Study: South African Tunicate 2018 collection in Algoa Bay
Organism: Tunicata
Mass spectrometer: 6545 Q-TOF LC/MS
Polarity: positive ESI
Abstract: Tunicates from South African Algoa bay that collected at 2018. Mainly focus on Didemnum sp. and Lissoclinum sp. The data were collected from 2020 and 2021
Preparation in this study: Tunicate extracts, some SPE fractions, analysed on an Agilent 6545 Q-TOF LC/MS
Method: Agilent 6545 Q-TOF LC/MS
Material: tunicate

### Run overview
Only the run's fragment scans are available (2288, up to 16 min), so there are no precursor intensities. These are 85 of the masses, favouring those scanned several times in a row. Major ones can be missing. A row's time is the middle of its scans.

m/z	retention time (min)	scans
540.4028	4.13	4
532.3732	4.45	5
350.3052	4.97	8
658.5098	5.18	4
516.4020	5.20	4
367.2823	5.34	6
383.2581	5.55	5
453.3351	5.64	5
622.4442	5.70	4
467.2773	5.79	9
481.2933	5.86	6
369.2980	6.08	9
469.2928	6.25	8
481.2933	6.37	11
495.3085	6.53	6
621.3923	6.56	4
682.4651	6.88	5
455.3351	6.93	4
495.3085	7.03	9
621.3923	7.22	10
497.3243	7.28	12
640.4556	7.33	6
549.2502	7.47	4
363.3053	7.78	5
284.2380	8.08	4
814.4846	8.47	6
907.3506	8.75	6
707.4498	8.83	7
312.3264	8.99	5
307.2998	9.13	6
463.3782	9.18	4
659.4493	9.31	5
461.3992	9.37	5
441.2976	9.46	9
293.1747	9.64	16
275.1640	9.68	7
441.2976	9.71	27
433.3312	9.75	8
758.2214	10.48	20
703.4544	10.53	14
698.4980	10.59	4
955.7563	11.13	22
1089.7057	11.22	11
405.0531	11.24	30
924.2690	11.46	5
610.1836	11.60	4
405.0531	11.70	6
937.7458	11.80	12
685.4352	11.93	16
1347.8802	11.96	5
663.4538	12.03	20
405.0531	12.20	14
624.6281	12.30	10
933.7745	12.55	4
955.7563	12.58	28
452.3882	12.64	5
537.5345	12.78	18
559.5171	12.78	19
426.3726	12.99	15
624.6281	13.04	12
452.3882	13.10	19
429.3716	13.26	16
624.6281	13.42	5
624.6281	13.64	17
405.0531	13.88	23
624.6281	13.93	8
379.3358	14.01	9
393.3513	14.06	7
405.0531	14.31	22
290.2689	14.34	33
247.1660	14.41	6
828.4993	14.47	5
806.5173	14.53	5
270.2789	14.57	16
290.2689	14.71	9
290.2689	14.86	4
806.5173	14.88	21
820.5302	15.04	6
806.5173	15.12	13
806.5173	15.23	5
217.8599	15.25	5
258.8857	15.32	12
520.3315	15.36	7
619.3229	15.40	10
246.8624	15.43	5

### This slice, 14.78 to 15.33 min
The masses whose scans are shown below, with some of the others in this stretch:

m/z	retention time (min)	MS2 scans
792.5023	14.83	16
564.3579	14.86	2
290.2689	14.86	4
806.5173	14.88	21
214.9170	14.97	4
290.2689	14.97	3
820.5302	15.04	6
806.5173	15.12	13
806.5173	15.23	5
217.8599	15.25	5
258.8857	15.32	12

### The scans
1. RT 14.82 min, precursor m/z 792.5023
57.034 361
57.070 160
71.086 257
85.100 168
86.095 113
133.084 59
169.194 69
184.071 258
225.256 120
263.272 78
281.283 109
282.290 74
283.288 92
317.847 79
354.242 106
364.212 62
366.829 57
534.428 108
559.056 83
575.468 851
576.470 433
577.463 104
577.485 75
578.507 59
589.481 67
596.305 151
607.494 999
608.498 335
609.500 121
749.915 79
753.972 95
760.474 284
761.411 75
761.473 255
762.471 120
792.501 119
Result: Likely formula C40H74NO12P ([M+H]+, ion C40H75NO12P+).
Peaks: 792.501: precursor; 762.471: C39H71O12P+•; 760.474: C39H71NO11P+ (loss of CH4O); 607.494: C37H67O6+ (loss of C3H8NO6P); 589.481: C37H65O5+; 577.463: C39H61O3+; 575.468: C36H63O5+; 534.428: C29H61NO5P+; 364.212: C20H30NO5+; 281.283: C19H37O+; 263.272: C19H35+; 169.194: C12H25+; 86.095: C5H12N+; 85.100: C6H13+; 71.086: C5H11+; 57.070: C4H9+; 57.034: C3H5O+

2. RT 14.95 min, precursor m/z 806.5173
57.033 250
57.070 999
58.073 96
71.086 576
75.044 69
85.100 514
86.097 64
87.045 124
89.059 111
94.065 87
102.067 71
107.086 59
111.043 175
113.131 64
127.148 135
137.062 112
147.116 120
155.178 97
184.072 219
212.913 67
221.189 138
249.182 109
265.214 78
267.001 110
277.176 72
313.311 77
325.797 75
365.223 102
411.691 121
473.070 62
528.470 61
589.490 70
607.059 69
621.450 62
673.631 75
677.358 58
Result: Fragments with one fitting formula: 147.116 C11H15+, 127.148 C9H19+, 107.086 C8H11+, 94.065 C6H8N+, 89.059 C4H9O2+, 87.045 C4H7O2+, 86.097 C5H12N+, 85.100 C6H13+, 75.044 C3H7O2+, 71.086 C5H11+, 57.070 C4H9+, 57.033 C3H5O+. No confident formula. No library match.

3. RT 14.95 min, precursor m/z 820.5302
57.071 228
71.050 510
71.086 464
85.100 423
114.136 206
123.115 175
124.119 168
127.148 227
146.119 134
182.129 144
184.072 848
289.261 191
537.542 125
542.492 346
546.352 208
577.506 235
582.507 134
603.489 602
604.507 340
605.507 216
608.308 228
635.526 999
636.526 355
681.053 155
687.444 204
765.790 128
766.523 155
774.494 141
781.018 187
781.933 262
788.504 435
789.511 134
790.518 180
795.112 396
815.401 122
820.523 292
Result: Ion formula probably C42H79NO12P+. This scan alone may not settle the call.
Peaks: 820.523: precursor; 790.518: C41H77NO11P+ (loss of CH2O); 789.511: C41H76NO11P+•; 788.504: C41H75NO11P+ (loss of CH4O); 774.494: C40H73NO11P+ (loss of C2H6O); 766.523: C39H77NO11P+ (loss of C3H2O); 636.526: C39H73O4P+•; 635.526: C39H71O6+ (loss of C3H8NO6P); 605.507: C38H70O3P+; 603.489: C38H68O3P+; 582.507: C35H68NO5+; 542.492: C36H64NO2+; 184.072: C5H15NO4P+; 127.148: C9H19+; 71.086: C5H11+; 71.050: C4H7O+

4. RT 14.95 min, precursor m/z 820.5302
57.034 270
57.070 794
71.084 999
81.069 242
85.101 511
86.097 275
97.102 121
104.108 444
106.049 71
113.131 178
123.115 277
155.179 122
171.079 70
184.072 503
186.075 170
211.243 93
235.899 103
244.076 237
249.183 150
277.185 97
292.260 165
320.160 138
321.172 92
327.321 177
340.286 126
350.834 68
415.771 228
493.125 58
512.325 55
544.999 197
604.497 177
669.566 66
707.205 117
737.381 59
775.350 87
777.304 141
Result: Ion formula probably C42H79NO12P+. This scan alone may not settle the call.

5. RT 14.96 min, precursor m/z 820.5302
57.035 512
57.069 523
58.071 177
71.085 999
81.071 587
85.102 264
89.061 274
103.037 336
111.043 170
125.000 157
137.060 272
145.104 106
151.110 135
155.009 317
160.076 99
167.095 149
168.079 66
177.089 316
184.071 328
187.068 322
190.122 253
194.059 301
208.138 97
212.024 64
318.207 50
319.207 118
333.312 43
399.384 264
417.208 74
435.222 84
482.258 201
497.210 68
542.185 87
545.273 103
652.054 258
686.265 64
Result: A weak lead: PS 36:2;O2, C42H78NO12P, [M+H]+. This scan alone may not settle the call.
Peaks: 545.273: C23H46O12P+; 399.384: C25H51O3+; 319.207: C23H27O+; 318.207: C19H28NO3+; 194.059: C13H8NO+; 190.122: C12H16NO+; 167.095: C9H13NO2+•; 160.076: C10H10NO+; 155.009: C3H8O5P+; 137.060: C8H9O2+; 125.000: C2H6O4P+; 111.043: C6H7O2+; 85.102: C6H13+; 81.071: C6H9+; 71.085: C5H11+; 57.069: C4H9+

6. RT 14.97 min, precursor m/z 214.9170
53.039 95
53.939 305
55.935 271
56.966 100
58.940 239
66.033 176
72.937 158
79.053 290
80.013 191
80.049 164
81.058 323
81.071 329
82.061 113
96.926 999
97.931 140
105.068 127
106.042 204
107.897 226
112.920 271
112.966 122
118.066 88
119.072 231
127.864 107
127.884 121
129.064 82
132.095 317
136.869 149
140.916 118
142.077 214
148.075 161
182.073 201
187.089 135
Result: Reads as inorganic or metal-containing ion. This scan alone may not settle the call.

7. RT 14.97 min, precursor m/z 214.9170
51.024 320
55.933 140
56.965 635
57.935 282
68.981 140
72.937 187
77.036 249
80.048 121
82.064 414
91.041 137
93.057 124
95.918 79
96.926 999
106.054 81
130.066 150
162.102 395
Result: Reads as inorganic or metal-containing ion. This scan alone may not settle the call.

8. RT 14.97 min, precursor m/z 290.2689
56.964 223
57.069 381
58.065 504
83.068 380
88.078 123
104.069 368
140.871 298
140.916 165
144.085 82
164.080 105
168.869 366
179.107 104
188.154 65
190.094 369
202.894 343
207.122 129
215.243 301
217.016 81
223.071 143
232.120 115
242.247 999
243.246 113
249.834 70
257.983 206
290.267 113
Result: Composition C16H36NO3+; not identified further. Some main peaks are unassigned, so the spectrum may be mixed.

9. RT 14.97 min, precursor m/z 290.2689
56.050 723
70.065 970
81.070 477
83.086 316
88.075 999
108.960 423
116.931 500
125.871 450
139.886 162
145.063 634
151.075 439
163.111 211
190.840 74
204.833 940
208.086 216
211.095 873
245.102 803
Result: Ion formula probably C16H36NO3+. Some main peaks are unassigned, so the spectrum may be mixed.

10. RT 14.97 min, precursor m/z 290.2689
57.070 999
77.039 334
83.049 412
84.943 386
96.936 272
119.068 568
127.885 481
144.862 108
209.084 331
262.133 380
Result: Ion formula probably C16H36NO3+. Some main peaks are unassigned, so the spectrum may be mixed.

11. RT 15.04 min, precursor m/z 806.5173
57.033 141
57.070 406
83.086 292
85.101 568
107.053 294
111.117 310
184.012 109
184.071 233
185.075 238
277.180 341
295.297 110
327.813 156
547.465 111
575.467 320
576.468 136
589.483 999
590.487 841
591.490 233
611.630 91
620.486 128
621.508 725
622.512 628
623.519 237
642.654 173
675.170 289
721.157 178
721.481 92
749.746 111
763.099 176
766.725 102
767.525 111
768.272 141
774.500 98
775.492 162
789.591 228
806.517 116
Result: Fragments with one fitting formula: 111.117 C8H15+, 85.101 C6H13+, 83.086 C6H11+, 57.070 C4H9+, 57.033 C3H5O+. No confident formula. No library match.

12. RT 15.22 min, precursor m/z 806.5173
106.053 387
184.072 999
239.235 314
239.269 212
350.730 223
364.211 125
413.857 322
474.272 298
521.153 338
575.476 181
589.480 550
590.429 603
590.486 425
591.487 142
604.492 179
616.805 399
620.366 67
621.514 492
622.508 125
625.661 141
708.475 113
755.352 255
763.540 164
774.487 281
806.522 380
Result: Ion formula probably C41H77NO12P+.
Peaks: 806.522: precursor; 774.487: C40H73NO11P+ (loss of CH4O); 708.475: C40H69O8P+•; 622.508: C38H71O4P+•; 604.492: C37H66NO5+; 590.429: C31H60NO9+; 589.480: C37H65O5+; 474.272: C23H40NO9+; 364.211: C20H30NO5+

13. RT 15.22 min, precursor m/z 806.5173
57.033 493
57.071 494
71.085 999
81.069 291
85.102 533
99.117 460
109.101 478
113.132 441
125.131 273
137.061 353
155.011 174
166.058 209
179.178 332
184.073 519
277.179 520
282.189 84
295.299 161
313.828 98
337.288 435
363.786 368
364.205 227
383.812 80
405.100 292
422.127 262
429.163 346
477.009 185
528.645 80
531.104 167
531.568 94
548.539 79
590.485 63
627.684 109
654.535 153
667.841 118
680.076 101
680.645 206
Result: Fragments with one fitting formula: 113.132 C8H17+, 109.101 C8H13+, 99.117 C7H15+, 85.102 C6H13+, 71.085 C5H11+. No confident formula. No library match.

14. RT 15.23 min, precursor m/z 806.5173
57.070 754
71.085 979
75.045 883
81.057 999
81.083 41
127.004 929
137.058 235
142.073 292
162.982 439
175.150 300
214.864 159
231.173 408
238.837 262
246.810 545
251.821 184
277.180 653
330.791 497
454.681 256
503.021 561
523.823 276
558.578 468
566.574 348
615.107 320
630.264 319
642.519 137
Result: Fragments with one fitting formula: 75.045 C3H7O2+, 71.085 C5H11+, 57.070 C4H9+. No confident formula. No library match.

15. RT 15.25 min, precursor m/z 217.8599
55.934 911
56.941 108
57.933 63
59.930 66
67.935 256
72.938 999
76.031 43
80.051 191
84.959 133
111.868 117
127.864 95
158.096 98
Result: Reads as inorganic or metal-containing ion.

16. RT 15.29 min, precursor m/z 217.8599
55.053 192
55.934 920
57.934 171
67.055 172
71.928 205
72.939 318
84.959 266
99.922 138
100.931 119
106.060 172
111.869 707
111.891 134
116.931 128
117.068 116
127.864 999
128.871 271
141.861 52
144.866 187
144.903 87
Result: Reads as inorganic or metal-containing ion.

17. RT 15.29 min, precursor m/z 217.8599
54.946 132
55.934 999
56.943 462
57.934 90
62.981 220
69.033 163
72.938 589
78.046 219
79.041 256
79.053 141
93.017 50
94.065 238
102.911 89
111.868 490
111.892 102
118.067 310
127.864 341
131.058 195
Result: Reads as inorganic or metal-containing ion.

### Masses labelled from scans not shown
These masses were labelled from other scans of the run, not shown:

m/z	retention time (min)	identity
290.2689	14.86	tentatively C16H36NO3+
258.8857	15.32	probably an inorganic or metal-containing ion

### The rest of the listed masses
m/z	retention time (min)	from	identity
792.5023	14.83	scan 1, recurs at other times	probably C40H74NO12P [M+H]+ (perhaps background, or a peak's tail)
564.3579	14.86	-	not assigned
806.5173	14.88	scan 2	not assigned
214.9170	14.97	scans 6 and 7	probably an inorganic or metal-containing ion
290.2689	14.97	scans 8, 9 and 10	probably C16H36NO3+ (the spectrum may be mixed)
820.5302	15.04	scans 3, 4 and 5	tentatively PS 36:2;O2, C42H78NO12P [M+H]+
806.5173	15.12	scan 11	not assigned
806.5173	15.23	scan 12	tentatively C41H77NO12P+
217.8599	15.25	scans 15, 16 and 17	probably an inorganic or metal-containing ion